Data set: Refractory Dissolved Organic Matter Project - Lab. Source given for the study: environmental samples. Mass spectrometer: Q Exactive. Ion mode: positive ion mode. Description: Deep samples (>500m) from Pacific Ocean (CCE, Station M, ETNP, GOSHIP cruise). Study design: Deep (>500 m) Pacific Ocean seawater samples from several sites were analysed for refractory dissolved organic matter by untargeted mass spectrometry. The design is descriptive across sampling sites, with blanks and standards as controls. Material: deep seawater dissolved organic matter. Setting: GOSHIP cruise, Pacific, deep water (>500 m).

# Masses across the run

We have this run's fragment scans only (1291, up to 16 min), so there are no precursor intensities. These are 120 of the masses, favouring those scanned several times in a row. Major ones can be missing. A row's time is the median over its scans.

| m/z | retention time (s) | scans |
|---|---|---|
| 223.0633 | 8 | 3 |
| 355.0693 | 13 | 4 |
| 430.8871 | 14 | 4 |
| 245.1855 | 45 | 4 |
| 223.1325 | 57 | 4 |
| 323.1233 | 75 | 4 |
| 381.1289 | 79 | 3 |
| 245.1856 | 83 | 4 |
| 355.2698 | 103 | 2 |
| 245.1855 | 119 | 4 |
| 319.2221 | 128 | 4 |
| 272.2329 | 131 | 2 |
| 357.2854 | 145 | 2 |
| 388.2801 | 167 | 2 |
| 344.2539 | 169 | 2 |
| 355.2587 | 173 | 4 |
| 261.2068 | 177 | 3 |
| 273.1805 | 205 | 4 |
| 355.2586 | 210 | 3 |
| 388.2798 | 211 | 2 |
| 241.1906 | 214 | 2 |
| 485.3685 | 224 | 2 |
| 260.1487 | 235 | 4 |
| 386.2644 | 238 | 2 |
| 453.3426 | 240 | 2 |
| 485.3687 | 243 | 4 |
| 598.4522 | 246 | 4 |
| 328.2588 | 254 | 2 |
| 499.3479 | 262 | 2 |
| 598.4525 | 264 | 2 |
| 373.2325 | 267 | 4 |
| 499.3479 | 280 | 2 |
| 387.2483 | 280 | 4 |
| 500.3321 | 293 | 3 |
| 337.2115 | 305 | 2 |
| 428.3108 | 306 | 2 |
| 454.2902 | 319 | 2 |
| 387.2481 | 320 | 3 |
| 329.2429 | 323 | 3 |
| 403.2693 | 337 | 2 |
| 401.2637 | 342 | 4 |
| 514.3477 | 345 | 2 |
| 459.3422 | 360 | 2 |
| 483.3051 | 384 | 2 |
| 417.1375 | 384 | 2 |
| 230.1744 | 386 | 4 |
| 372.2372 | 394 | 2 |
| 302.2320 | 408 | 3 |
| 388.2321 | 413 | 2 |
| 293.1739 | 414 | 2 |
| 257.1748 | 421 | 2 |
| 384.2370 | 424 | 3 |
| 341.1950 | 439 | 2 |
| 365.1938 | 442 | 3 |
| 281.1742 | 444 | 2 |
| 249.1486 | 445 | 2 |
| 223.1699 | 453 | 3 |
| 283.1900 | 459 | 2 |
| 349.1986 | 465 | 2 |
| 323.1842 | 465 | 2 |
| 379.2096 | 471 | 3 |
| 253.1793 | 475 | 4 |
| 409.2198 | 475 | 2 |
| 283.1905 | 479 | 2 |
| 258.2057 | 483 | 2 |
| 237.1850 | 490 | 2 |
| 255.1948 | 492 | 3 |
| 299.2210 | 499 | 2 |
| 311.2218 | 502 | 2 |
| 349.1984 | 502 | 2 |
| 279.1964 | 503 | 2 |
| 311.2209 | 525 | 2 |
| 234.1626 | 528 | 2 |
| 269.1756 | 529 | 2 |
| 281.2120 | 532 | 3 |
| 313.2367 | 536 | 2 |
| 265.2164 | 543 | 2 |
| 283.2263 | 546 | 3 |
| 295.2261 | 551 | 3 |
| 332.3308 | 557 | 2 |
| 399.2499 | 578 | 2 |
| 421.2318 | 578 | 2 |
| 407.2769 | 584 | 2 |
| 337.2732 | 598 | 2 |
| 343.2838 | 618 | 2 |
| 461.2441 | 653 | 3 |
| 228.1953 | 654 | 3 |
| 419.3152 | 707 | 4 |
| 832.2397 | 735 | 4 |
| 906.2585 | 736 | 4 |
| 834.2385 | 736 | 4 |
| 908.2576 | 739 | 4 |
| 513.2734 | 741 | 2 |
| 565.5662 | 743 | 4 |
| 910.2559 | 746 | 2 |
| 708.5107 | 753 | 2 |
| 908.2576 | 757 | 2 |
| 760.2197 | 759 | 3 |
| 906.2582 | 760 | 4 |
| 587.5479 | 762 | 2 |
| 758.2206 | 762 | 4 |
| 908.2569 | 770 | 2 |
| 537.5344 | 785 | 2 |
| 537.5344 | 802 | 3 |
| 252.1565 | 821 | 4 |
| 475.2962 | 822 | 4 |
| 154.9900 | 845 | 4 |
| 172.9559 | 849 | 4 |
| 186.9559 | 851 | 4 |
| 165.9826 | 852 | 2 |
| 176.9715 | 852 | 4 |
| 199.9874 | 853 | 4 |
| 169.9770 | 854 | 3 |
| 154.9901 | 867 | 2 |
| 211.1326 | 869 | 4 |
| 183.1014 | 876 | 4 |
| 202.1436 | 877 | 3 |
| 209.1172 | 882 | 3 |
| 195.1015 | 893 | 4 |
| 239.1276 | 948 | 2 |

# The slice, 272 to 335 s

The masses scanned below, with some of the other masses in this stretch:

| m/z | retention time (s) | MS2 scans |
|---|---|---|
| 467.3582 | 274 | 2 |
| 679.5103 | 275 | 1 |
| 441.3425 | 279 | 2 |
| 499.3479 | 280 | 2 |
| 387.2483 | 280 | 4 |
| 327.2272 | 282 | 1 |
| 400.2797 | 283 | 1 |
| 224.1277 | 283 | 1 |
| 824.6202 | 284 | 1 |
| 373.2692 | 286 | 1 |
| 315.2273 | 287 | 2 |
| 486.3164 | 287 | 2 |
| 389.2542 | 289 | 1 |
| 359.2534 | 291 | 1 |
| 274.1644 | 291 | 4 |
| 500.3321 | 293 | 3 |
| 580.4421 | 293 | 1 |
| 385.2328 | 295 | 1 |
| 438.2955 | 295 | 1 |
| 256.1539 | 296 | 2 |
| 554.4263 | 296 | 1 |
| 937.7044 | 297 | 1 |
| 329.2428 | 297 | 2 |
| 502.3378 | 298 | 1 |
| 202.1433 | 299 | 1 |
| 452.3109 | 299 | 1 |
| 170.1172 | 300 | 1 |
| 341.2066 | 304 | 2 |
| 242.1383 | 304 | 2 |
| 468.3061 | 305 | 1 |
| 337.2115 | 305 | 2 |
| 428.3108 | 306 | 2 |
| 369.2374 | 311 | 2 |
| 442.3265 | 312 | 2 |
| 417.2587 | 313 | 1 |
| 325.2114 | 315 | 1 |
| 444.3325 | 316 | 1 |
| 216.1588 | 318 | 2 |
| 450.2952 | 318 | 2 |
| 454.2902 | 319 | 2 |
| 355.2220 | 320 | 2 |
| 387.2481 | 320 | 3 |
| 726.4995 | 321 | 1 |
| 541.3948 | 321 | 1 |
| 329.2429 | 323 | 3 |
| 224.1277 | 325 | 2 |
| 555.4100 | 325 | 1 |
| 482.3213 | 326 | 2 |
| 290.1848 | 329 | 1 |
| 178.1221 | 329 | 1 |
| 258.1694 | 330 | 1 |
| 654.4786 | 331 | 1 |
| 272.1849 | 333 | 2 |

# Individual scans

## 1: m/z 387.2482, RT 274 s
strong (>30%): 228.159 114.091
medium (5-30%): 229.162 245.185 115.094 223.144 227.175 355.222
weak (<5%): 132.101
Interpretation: Ion C19H35N2O6+, likely [M+H]+ of C19H34N2O6; structure open. Confidence 0.96.
Assigned peaks:
114.091 = C6H12NO+
132.101 = C6H14NO2+
223.144 = C12H19N2O2+ (C7H16O4 lost)
227.175 = C12H23N2O2+ (C7H12O4 lost)
228.159 = C12H22NO3+ (C7H13NO3 lost)
245.185 = C12H25N2O3+ (C7H10O3 lost)
355.222 = C18H31N2O5+ (CH4O lost)

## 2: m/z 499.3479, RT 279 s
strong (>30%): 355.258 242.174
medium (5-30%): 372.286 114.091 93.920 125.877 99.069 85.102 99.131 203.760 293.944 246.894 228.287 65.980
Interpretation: Best ion formula, uncertain: C25H47N4O6+. A better scan would help confirm this. Confidence 0.78.
Assigned peaks:
114.091 = C6H12NO+
242.174 = C13H24NO3+
355.258 = C19H35N2O4+ (C6H12N2O2 lost)

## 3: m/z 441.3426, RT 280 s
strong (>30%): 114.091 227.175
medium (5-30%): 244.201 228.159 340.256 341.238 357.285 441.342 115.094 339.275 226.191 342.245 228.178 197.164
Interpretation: Best ion formula, uncertain: C23H45N4O4+. Confidence 0.68.
Assigned peaks:
114.091 = C6H12NO+
197.164 = C11H21N2O+
226.191 = C12H24N3O+
227.175 = C12H23N2O2+
228.159 = C12H22NO3+
244.201 = C12H26N3O2+ (C11H19NO2 lost)
339.275 = C18H35N4O2+ (C5H10O2 lost)
357.285 = C18H37N4O3+ (C5H8O lost)
441.342 = C23H45N4O4+ precursor

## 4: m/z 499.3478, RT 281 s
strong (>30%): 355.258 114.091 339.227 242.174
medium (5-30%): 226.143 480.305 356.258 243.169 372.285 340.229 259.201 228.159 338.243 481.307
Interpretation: Best ion formula, uncertain: C25H47N4O6+. Confidence 0.80.
Assigned peaks:
114.091 = C6H12NO+
226.143 = C12H20NO3+
228.159 = C12H22NO3+
242.174 = C13H24NO3+
243.169 = C12H23N2O3+
259.201 = C13H27N2O3+
338.243 = C18H32N3O3+ (C7H15NO3 lost)
339.227 = C18H31N2O4+ (C7H16N2O2 lost)
355.258 = C19H35N2O4+ (C6H12N2O2 lost)
356.258 = C23H34NO2+
372.285 = C19H38N3O4+ (C6H9NO2 lost)

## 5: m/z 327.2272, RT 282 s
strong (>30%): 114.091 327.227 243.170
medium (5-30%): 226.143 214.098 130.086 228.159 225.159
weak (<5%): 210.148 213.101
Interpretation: The ion is C17H31N2O4+. Confidence 0.99.
Assigned peaks:
114.091 = C6H12NO+
130.086 = C6H12NO2+ (C11H19NO2 lost)
210.148 = C12H20NO2+ (C5H11NO2 lost)
225.159 = C12H21N2O2+ (C5H10O2 lost)
226.143 = C12H20NO3+ (C5H11NO lost)
228.159 = C12H22NO3+ (C5H9NO lost)
243.170 = C12H23N2O3+ (C5H8O lost)
327.227 = C17H31N2O4+ precursor

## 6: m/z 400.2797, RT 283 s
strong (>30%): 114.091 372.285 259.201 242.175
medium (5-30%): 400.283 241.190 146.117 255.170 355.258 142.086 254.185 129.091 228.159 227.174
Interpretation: Ion C20H38N3O5+, likely [M+H]+ of C20H37N3O5; structure open. Confidence 0.97.
Chance of each structure for C20H37N3O5 [M+H]+:
COC(=O)CCCCCNC(=O)CCCCCNC(=O)CCCCCNC=O (in silico), p=0.17
not listed, p=0.83
Assigned peaks:
114.091 = C6H12NO+
129.091 = C7H13O2+
142.086 = C7H12NO2+
146.117 = C7H16NO2+
227.174 = C12H23N2O2+ (C8H15NO3 lost)
228.159 = C12H22NO3+ (C8H16N2O2 lost)
241.190 = C13H25N2O2+ (C7H13NO3 lost)
242.175 = C13H24NO3+ (C7H14N2O2 lost)
254.185 = C13H24N3O2+ (C7H14O3 lost)
255.170 = C13H23N2O3+ (C7H15NO2 lost)
259.201 = C13H27N2O3+ (C7H11NO2 lost)
355.258 = C19H35N2O4+ (CH3NO lost)
372.285 = C19H38N3O4+ (CO lost)
400.283 = C20H38N3O5+ precursor

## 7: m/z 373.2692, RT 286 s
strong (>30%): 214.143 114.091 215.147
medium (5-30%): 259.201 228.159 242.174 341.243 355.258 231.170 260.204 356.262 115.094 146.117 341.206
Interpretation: Ion C19H37N2O5+, likely [M+H]+ of C19H36N2O5; structure open. Confidence 0.93.
Assigned peaks:
114.091 = C6H12NO+
146.117 = C7H16NO2+
214.143 = C11H20NO3+ (C8H17NO2 lost)
228.159 = C12H22NO3+ (C7H15NO2 lost)
231.170 = C11H23N2O3+ (C8H14O2 lost)
242.174 = C13H24NO3+ (C6H13NO2 lost)
259.201 = C13H27N2O3+ (C6H10O2 lost)
341.243 = C18H33N2O4+ (CH4O lost)
355.258 = C19H35N2O4+ (H2O lost)

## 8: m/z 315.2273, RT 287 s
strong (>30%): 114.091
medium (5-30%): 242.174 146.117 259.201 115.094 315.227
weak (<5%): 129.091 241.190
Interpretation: Ion C16H31N2O4+, likely [M+H]+ of C16H30N2O4; structure open. Confidence 0.98. Class: Fatty Acyls.
Chance of each structure for C16H30N2O4 [M+H]+:
CCC(=O)NCCCCCC(=O)NCCCCCC(=O)OC (in silico), p=0.13
not listed, p=0.87
Assigned peaks:
114.091 = C6H12NO+
129.091 = C7H13O2+ (C9H18N2O2 lost)
146.117 = C7H16NO2+ (C9H15NO2 lost)
241.190 = C13H25N2O2+ (C3H6O2 lost)
242.174 = C13H24NO3+ (C3H7NO lost)
259.201 = C13H27N2O3+ (C3H4O lost)
315.227 = C16H31N2O4+ precursor

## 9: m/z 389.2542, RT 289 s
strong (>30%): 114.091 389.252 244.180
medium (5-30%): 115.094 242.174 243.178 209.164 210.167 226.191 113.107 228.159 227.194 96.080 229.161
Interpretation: Ranked ion formulas (unconfirmed): C21H33N4O3+ 0.74. If right, neutral C21H32N4O3, [M+H]+. Under C21H33N4O3+: peaks explained: 244.180 C15H22N3+, 242.174 C13H24NO3+, 228.159 C12H22NO3+, 226.191 C12H24N3O+, 209.164 C12H21N2O+, 114.091 C6H12NO+, 113.107 C6H13N2+, 96.080 C6H10N+. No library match.

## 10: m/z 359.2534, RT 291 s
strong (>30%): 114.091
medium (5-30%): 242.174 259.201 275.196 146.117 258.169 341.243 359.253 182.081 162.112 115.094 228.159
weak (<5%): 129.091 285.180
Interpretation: Ion C18H35N2O5+, likely [M+H]+ of C18H34N2O5; structure open. Confidence 0.95. Class: Fatty Acyls.
Assigned peaks:
114.091 = C6H12NO+
129.091 = C7H13O2+
146.117 = C7H16NO2+
162.112 = C7H16NO3+ (C11H19NO2 lost)
182.081 = C9H12NO3+
228.159 = C12H22NO3+ (C6H13NO2 lost)
242.174 = C13H24NO3+ (C5H11NO2 lost)
258.169 = C13H24NO4+ (C5H11NO lost)
259.201 = C13H27N2O3+ (C5H8O2 lost)
275.196 = C13H27N2O4+ (C5H8O lost)
285.180 = C14H25N2O4+ (C4H10O lost)
341.243 = C18H33N2O4+ (H2O lost)
359.253 = C18H35N2O5+ precursor

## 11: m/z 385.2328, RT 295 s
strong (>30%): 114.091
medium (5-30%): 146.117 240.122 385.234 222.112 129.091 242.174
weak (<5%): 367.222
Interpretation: Ion C19H33N2O6+, likely [M+H]+ of C19H32N2O6; structure open. Confidence 0.92. Class: Fatty Acyls.
Assigned peaks:
114.091 = C6H12NO+
129.091 = C7H13O2+
146.117 = C7H16NO2+
222.112 = C12H16NO3+ (C7H17NO3 lost)
240.122 = C12H18NO4+ (C7H15NO2 lost)
242.174 = C13H24NO3+ (C6H9NO3 lost)
367.222 = C19H31N2O5+ (H2O lost)
385.234 = C19H33N2O6+ precursor

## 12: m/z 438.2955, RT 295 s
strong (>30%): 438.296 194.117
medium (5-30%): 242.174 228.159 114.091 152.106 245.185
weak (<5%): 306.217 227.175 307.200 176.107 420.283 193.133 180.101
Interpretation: Ion C23H40N3O5+, likely [M+H]+ of C23H39N3O5; structure open. Confidence 0.82.
Assigned peaks:
114.091 = C6H12NO+
152.106 = C9H14NO+
176.107 = C11H14NO+
180.101 = C10H14NO2+
193.133 = C11H17N2O+
194.117 = C11H16NO2+
227.175 = C12H23N2O2+
228.159 = C12H22NO3+
242.174 = C13H24NO3+ (C10H16N2O2 lost)
245.185 = C12H25N2O3+ (C11H15NO2 lost)
306.217 = C17H28N3O2+ (C6H12O3 lost)
307.200 = C17H27N2O3+ (C6H13NO2 lost)
420.283 = C23H38N3O4+ (H2O lost)
438.296 = C23H40N3O5+ precursor

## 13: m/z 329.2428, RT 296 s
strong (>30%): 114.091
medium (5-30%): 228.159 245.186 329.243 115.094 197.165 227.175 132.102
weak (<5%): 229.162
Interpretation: Ion C17H33N2O4+, likely [M+H]+ of C17H32N2O4; structure open. Confidence 0.96. Class: Fatty Acyls.
Chance of each structure for C17H32N2O4 [M+H]+:
CCCCC(=O)NCCCCCC(=O)NCCCCCC(=O)O (in silico), p=0.10
CC(C)CC(=O)NCCCCCC(=O)NCCCCCC(=O)O (in silico), p=0.05
not listed, p=0.85
Assigned peaks:
114.091 = C6H12NO+
132.102 = C6H14NO2+ (C11H19NO2 lost)
197.165 = C11H21N2O+ (C6H12O3 lost)
227.175 = C12H23N2O2+ (C5H10O2 lost)
228.159 = C12H22NO3+ (C5H11NO lost)
245.186 = C12H25N2O3+ (C5H8O lost)
329.243 = C17H33N2O4+ precursor

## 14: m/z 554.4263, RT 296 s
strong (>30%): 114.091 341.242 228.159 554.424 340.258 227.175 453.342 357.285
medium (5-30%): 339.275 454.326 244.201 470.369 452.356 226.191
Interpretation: Ion C29H56N5O5+, likely [M+H]+ of C29H55N5O5; structure open. Confidence 0.96.
Assigned peaks:
114.091 = C6H12NO+
226.191 = C12H24N3O+
227.175 = C12H23N2O2+
228.159 = C12H22NO3+
244.201 = C12H26N3O2+
339.275 = C18H35N4O2+
340.258 = C18H34N3O3+
341.242 = C18H33N2O4+
357.285 = C18H37N4O3+ (C11H19NO2 lost)
452.356 = C24H46N5O3+ (C5H10O2 lost)
453.342 = C24H45N4O4+ (C5H11NO lost)
454.326 = C24H44N3O5+ (C5H12N2 lost)
470.369 = C24H48N5O4+ (C5H8O lost)
554.424 = C29H56N5O5+ precursor

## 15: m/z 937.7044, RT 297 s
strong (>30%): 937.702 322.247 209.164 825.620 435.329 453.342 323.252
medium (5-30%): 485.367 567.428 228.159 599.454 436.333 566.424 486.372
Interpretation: Formula: undetermined. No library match.

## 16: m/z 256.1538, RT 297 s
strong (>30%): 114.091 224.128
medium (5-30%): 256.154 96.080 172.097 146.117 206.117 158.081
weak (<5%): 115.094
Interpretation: The ion is C13H22NO4+. Confidence 0.99.
Assigned peaks:
96.080 = C6H10N+ (C7H12O4 lost)
114.091 = C6H12NO+ (C7H10O3 lost)
146.117 = C7H16NO2+ (C6H6O2 lost)
158.081 = C7H12NO3+ (C6H10O lost)
172.097 = C8H14NO3+ (C5H8O lost)
206.117 = C12H16NO2+
224.128 = C12H18NO3+ (CH4O lost)
256.154 = C13H22NO4+ precursor

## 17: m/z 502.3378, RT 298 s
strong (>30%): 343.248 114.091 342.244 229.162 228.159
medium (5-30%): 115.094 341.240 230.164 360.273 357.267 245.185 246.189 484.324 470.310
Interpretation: Best ion formula, uncertain: C27H44N5O4+. Confidence 0.69.
Assigned peaks:
114.091 = C6H12NO+
228.159 = C12H22NO3+
230.164 = C14H20N3+
245.185 = C12H25N2O3+
341.240 = C16H31N5O3+•
343.248 = C20H31N4O+ (C7H13NO3 lost)
360.273 = C20H34N5O+ (C7H10O3 lost)
470.310 = C26H40N5O3+ (CH4O lost)
484.324 = C27H42N5O3+ (H2O lost)

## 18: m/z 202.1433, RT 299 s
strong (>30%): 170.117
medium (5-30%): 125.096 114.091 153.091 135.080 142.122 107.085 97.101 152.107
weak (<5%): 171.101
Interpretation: The ion is C10H20NO3+. Confidence 1.00. Class: Fatty Acyls.
Assigned peaks:
97.101 = C7H13+ (C3H7NO3 lost)
107.085 = C8H11+
114.091 = C6H12NO+ (C4H8O2 lost)
125.096 = C8H13O+ (C2H7NO2 lost)
135.080 = C9H11O+
142.122 = C8H16NO+ (C2H4O2 lost)
152.107 = C9H14NO+
153.091 = C9H13O2+
170.117 = C9H16NO2+ (CH4O lost)
171.101 = C9H15O3+ (CH5N lost)

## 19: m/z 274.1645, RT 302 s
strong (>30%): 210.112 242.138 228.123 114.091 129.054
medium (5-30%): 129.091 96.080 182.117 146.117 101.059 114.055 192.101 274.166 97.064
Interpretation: Ion C13H24NO5+, likely [M+H]+ of C13H23NO5; structure open. Confidence 0.99.
Chance of each structure for C13H23NO5 [M+H]+:
COC(=O)CCCCCNC(=O)CCCC(=O)OC (in silico), p=0.11
6-[(6-methoxy-6-oxohexyl)amino]-6-oxohexanoic acid, COC(=O)CCCCCNC(=O)CCCCC(=O)O, p=0.04
not listed, p=0.85
Assigned peaks:
96.080 = C6H10N+ (C7H14O5 lost)
97.064 = C6H9O+ (C7H15NO4 lost)
101.059 = C5H9O2+ (C8H15NO3 lost)
114.055 = C5H8NO2+ (C8H16O3 lost)
114.091 = C6H12NO+ (C7H12O4 lost)
129.054 = C6H9O3+ (C7H15NO2 lost)
129.091 = C7H13O2+ (C6H11NO3 lost)
146.117 = C7H16NO2+ (C6H8O3 lost)
182.117 = C10H16NO2+ (C3H8O3 lost)
192.101 = C11H14NO2+
210.112 = C11H16NO3+
228.123 = C11H18NO4+ (C2H6O lost)
242.138 = C12H20NO4+ (CH4O lost)
274.166 = C13H24NO5+ precursor

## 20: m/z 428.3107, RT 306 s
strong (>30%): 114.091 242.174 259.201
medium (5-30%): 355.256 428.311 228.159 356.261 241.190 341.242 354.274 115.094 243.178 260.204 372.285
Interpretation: Ion C22H42N3O5+, likely [M+H]+ of C22H41N3O5; structure open. Confidence 0.94.
Chance of each structure for C22H41N3O5 [M+H]+:
CCC(=O)NCCCCCC(=O)NCCCCCC(=O)NCCCCCC(=O)OC (in silico), p=0.17
not listed, p=0.83
Assigned peaks:
114.091 = C6H12NO+
228.159 = C12H22NO3+
241.190 = C13H25N2O2+ (C9H17NO3 lost)
242.174 = C13H24NO3+ (C9H18N2O2 lost)
259.201 = C13H27N2O3+ (C9H15NO2 lost)
341.242 = C18H33N2O4+ (C4H9NO lost)
354.274 = C19H36N3O3+ (C3H6O2 lost)
372.285 = C19H38N3O4+ (C3H4O lost)
428.311 = C22H42N3O5+ precursor

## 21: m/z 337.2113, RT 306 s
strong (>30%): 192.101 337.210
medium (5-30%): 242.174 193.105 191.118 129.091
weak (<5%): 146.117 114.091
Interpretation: Ion C18H29N2O4+, likely [M+H]+ of C18H28N2O4; structure open. Confidence 0.92.
Assigned peaks:
114.091 = C6H12NO+
129.091 = C7H13O2+
146.117 = C7H16NO2+ (C11H13NO2 lost)
191.118 = C11H15N2O+ (C7H14O3 lost)
192.101 = C11H14NO2+ (C7H15NO2 lost)
242.174 = C13H24NO3+ (C5H5NO lost)
337.210 = C18H29N2O4+ precursor

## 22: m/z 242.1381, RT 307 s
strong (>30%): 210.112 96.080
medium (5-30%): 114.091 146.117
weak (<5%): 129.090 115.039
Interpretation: The ion is C12H20NO4+. Confidence 0.98.
Assigned peaks:
96.080 = C6H10N+ (C6H10O4 lost)
114.091 = C6H12NO+ (C6H8O3 lost)
115.039 = C5H7O3+ (C7H13NO lost)
129.090 = C7H13O2+ (C5H7NO2 lost)
146.117 = C7H16NO2+ (C5H4O2 lost)
210.112 = C11H16NO3+ (CH4O lost)

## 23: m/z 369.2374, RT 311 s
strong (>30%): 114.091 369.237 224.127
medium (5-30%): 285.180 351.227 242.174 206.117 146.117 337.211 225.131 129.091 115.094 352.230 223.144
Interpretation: Ion C19H33N2O5+, likely [M+H]+ of C19H32N2O5; structure open. Confidence 0.84. Class: Fatty Acyls.
Assigned peaks:
114.091 = C6H12NO+
129.091 = C7H13O2+
146.117 = C7H16NO2+
206.117 = C12H16NO2+ (C7H17NO3 lost)
223.144 = C12H19N2O2+ (C7H14O3 lost)
224.127 = C12H18NO3+ (C7H15NO2 lost)
242.174 = C13H24NO3+ (C6H9NO2 lost)
285.180 = C14H25N2O4+ (C5H8O lost)
337.211 = C18H29N2O4+ (CH4O lost)
351.227 = C19H31N2O4+ (H2O lost)
369.237 = C19H33N2O5+ precursor

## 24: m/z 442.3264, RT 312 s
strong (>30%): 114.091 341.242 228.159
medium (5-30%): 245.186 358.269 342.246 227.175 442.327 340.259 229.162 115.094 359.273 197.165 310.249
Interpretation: Ion C23H44N3O5+, likely [M+H]+ of C23H43N3O5; structure open. Confidence 0.82.
Assigned peaks:
114.091 = C6H12NO+
197.165 = C11H21N2O+
227.175 = C12H23N2O2+
228.159 = C12H22NO3+
245.186 = C12H25N2O3+ (C11H19NO2 lost)
310.249 = C17H32N3O2+ (C6H12O3 lost)
340.259 = C18H34N3O3+ (C5H10O2 lost)
341.242 = C18H33N2O4+ (C5H11NO lost)
358.269 = C18H36N3O4+ (C5H8O lost)
442.327 = C23H44N3O5+ precursor

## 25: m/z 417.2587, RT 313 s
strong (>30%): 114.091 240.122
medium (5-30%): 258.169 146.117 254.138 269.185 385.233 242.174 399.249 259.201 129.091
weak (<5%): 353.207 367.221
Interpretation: Ion C20H37N2O7+, likely [M+H]+ of C20H36N2O7; structure open. Confidence 0.96.
Assigned peaks:
114.091 = C6H12NO+
129.091 = C7H13O2+
146.117 = C7H16NO2+
240.122 = C12H18NO4+ (C8H19NO3 lost)
242.174 = C13H24NO3+ (C7H13NO4 lost)
254.138 = C13H20NO4+ (C7H17NO3 lost)
258.169 = C13H24NO4+ (C7H13NO3 lost)
259.201 = C13H27N2O3+ (C7H10O4 lost)
269.185 = C14H25N2O3+ (C6H12O4 lost)
353.207 = C18H29N2O5+
367.221 = C19H31N2O5+
385.233 = C19H33N2O6+ (CH4O lost)
399.249 = C20H35N2O6+ (H2O lost)

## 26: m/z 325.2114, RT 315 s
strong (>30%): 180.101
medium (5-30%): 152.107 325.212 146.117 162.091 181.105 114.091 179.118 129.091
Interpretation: The ion is C17H29N2O4+. Confidence 0.97.
Assigned peaks:
114.091 = C6H12NO+
129.091 = C7H13O2+ (C10H16N2O2 lost)
146.117 = C7H16NO2+ (C10H13NO2 lost)
152.107 = C9H14NO+ (C8H15NO3 lost)
162.091 = C10H12NO+ (C7H17NO3 lost)
179.118 = C10H15N2O+ (C7H14O3 lost)
180.101 = C10H14NO2+ (C7H15NO2 lost)
325.212 = C17H29N2O4+ precursor

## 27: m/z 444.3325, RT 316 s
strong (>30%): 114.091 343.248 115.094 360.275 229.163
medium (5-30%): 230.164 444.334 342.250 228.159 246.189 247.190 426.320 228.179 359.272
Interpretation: Best ion formula, uncertain: C25H42N5O2+. Confidence 0.54.
Assigned peaks:
114.091 = C6H12NO+
230.164 = C14H20N3+
247.190 = C14H23N4+ (C11H19NO2 lost)
343.248 = C20H31N4O+ (C5H11NO lost)
360.275 = C20H34N5O+ (C5H8O lost)
426.320 = C25H40N5O+ (H2O lost)
444.334 = C25H42N5O2+ precursor

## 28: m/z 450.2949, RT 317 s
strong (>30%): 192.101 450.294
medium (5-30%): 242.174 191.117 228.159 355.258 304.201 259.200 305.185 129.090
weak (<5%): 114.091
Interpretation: Ion C24H40N3O5+, likely [M+H]+ of C24H39N3O5; structure open. Confidence 0.97.
Assigned peaks:
114.091 = C6H12NO+
129.090 = C7H13O2+
191.117 = C11H15N2O+
192.101 = C11H14NO2+
228.159 = C12H22NO3+
242.174 = C13H24NO3+
259.200 = C13H27N2O3+ (C11H13NO2 lost)
304.201 = C17H26N3O2+ (C7H14O3 lost)
305.185 = C17H25N2O3+ (C7H15NO2 lost)
355.258 = C19H35N2O4+ (C5H5NO lost)
450.294 = C24H40N3O5+ precursor

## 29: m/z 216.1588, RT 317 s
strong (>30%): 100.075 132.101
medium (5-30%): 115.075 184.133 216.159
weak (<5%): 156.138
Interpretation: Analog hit: Val-C5:0 | CCCCC(=O)NC(C(=O)O)C(C)C | [M+H]+ | delta +14.0157 | +CH2. Likely C11H21NO3, observed as [M+H]+. Probably one more CH2 (methylated form or homolog); the site is not known.
Assigned peaks:
100.075 = C5H10NO+ (C6H12O2 lost)
115.075 = C6H11O2+ (C5H11NO lost)
132.101 = C6H14NO2+ (C5H8O lost)
156.138 = C9H18NO+ (C2H4O2 lost)
184.133 = C10H18NO2+ (CH4O lost)
216.159 = C11H22NO3+ precursor

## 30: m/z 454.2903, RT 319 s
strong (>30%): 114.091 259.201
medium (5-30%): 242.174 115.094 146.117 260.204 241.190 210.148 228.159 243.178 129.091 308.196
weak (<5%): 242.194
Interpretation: Best ion formula, uncertain: C23H40N3O6+. Confidence 0.73.
Chance of each structure for C23H39N3O6 [M+H]+:
COC(=O)CCCCCNC(=O)CCCCCNC(=O)CCCCCN1C(=O)CCC1=O (in silico), p=0.11
not listed, p=0.89
Assigned peaks:
114.091 = C6H12NO+
129.091 = C7H13O2+
146.117 = C7H16NO2+
210.148 = C12H20NO2+
228.159 = C12H22NO3+
241.190 = C13H25N2O2+
242.174 = C13H24NO3+
259.201 = C13H27N2O3+ (C10H13NO3 lost)
308.196 = C16H26N3O3+ (C7H14O3 lost)

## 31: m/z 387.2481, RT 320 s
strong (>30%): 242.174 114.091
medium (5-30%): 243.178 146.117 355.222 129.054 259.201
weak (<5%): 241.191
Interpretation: Ion C19H35N2O6+, likely [M+H]+ of C19H34N2O6; structure open. Confidence 0.97.
Chance of each structure for C19H34N2O6 [M+H]+:
COC(=O)CCCCCNC(=O)CCCCCNC(=O)CCCCC(=O)O (in silico), p=0.16
not listed, p=0.84
Assigned peaks:
114.091 = C6H12NO+
129.054 = C6H9O3+
146.117 = C7H16NO2+
241.191 = C13H25N2O2+ (C6H10O4 lost)
242.174 = C13H24NO3+ (C6H11NO3 lost)
259.201 = C13H27N2O3+ (C6H8O3 lost)
355.222 = C18H31N2O5+ (CH4O lost)

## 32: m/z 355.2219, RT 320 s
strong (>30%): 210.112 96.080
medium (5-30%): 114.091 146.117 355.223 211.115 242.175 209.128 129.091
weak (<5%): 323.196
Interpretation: Ion C18H31N2O5+, likely [M+H]+ of C18H30N2O5; structure open. Confidence 0.87.
Assigned peaks:
96.080 = C6H10N+
114.091 = C6H12NO+
129.091 = C7H13O2+
146.117 = C7H16NO2+
209.128 = C11H17N2O2+ (C7H14O3 lost)
210.112 = C11H16NO3+ (C7H15NO2 lost)
242.175 = C13H24NO3+ (C5H7NO2 lost)
323.196 = C17H27N2O4+ (CH4O lost)
355.223 = C18H31N2O5+ precursor

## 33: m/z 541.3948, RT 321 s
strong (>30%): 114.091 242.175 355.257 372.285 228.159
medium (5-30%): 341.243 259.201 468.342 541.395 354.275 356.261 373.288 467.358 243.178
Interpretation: Ion C28H53N4O6+, likely [M+H]+ of C28H52N4O6; structure open. Confidence 0.99. Class: Fatty Acyls.
Chance of each structure for C28H52N4O6 [M+H]+:
CCC(=O)NCCCCCC(=O)NCCCCCC(=O)NCCCCCC(=O)NCCCCCC(=O)OC (in silico), p=0.10
not listed, p=0.90
Assigned peaks:
114.091 = C6H12NO+
228.159 = C12H22NO3+
242.175 = C13H24NO3+
259.201 = C13H27N2O3+
341.243 = C18H33N2O4+
354.275 = C19H36N3O3+ (C9H17NO3 lost)
355.257 = C19H35N2O4+ (C9H18N2O2 lost)
372.285 = C19H38N3O4+ (C9H15NO2 lost)
467.358 = C25H47N4O4+ (C3H6O2 lost)
468.342 = C25H46N3O5+ (C3H7NO lost)
541.395 = C28H53N4O6+ precursor

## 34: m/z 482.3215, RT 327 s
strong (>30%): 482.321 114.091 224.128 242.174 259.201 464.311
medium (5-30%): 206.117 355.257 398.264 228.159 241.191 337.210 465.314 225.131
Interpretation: Ion C25H44N3O6+, likely [M+H]+ of C25H43N3O6; structure open. Confidence 0.85.
Assigned peaks:
114.091 = C6H12NO+
206.117 = C12H16NO2+
224.128 = C12H18NO3+
228.159 = C12H22NO3+
241.191 = C13H25N2O2+
242.174 = C13H24NO3+
259.201 = C13H27N2O3+
337.210 = C18H29N2O4+ (C7H15NO2 lost)
355.257 = C19H35N2O4+ (C6H9NO2 lost)
398.264 = C20H36N3O5+ (C5H8O lost)
464.311 = C25H42N3O5+ (H2O lost)
482.321 = C25H44N3O6+ precursor

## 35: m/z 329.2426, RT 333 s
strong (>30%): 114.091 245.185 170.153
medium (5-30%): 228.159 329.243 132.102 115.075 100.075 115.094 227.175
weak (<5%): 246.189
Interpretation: Ion C17H33N2O4+, likely [M+H]+ of C17H32N2O4; structure open. Confidence 0.94. Class: Fatty Acyls.
Chance of each structure for C17H32N2O4 [M+H]+:
CCCCC(=O)NCCCCCC(=O)NCCCCCC(=O)O (in silico), p=0.10
CC(C)CC(=O)NCCCCCC(=O)NCCCCCC(=O)O (in silico), p=0.05
not listed, p=0.85
Assigned peaks:
100.075 = C5H10NO+
114.091 = C6H12NO+
115.075 = C6H11O2+
132.102 = C6H14NO2+ (C11H19NO2 lost)
170.153 = C10H20NO+ (C7H13NO3 lost)
227.175 = C12H23N2O2+ (C5H10O2 lost)
228.159 = C12H22NO3+ (C5H11NO lost)
245.185 = C12H25N2O3+ (C5H8O lost)
329.243 = C17H33N2O4+ precursor

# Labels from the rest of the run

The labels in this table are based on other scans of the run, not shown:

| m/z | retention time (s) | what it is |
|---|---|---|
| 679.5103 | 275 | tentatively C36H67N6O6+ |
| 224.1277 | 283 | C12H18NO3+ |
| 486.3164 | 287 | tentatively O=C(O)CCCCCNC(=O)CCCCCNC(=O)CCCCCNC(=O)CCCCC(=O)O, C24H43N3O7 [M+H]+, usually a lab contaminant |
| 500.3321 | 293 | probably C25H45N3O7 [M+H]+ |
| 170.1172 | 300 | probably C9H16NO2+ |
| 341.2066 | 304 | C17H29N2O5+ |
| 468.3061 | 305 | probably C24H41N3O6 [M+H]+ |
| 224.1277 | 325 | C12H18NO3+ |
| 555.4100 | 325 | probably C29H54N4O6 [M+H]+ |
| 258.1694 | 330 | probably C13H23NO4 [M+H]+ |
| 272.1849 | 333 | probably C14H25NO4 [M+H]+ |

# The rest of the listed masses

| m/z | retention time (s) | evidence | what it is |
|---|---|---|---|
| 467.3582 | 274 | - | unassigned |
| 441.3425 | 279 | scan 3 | tentatively C23H45N4O4+ |
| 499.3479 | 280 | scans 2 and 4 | tentatively C25H47N4O6+ |
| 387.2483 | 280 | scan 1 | probably C19H34N2O6 [M+H]+ |
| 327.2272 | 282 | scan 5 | C17H31N2O4+ |
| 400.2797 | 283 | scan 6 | probably C20H37N3O5 [M+H]+ |
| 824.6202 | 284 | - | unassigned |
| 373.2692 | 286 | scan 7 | probably C19H36N2O5 [M+H]+ |
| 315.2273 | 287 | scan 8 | probably C16H30N2O4 [M+H]+ |
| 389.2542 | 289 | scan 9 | unassigned |
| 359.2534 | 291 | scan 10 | probably C18H34N2O5 [M+H]+ |
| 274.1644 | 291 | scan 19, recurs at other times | probably C13H23NO5 [M+H]+ (perhaps background, or a peak's tail) |
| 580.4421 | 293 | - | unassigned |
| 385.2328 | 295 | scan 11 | probably C19H32N2O6 [M+H]+ |
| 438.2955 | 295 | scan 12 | probably C23H39N3O5 [M+H]+ |
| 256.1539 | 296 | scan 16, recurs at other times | C13H22NO4+ (perhaps background, or a peak's tail) |
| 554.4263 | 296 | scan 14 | probably C29H55N5O5 [M+H]+ |
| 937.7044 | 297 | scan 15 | unassigned |
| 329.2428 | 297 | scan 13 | probably C17H32N2O4 [M+H]+ |
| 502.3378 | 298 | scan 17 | tentatively C27H44N5O4+ |
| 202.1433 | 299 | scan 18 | C10H20NO3+ |
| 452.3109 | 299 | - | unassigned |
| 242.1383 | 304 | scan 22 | C12H20NO4+ |
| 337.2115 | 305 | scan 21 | probably C18H28N2O4 [M+H]+ |
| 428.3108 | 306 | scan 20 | probably C22H41N3O5 [M+H]+ |
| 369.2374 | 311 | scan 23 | probably C19H32N2O5 [M+H]+ |
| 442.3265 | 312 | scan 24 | probably C23H43N3O5 [M+H]+ |
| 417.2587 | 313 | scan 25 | probably C20H36N2O7 [M+H]+ |
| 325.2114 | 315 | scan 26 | C17H29N2O4+ |
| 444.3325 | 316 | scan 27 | tentatively C25H42N5O2+ |
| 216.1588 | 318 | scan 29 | probably C11H21NO3 [M+H]+ |
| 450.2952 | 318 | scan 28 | probably C24H39N3O5 [M+H]+ |
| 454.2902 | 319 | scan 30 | tentatively C23H40N3O6+ |
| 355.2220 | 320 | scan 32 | probably C18H30N2O5 [M+H]+ |
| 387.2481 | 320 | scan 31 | probably C19H34N2O6 [M+H]+ |
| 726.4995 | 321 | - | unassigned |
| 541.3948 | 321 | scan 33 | probably C28H52N4O6 [M+H]+ |
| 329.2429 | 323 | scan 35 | probably C17H32N2O4 [M+H]+ |
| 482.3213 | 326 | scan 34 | probably C25H43N3O6 [M+H]+ |
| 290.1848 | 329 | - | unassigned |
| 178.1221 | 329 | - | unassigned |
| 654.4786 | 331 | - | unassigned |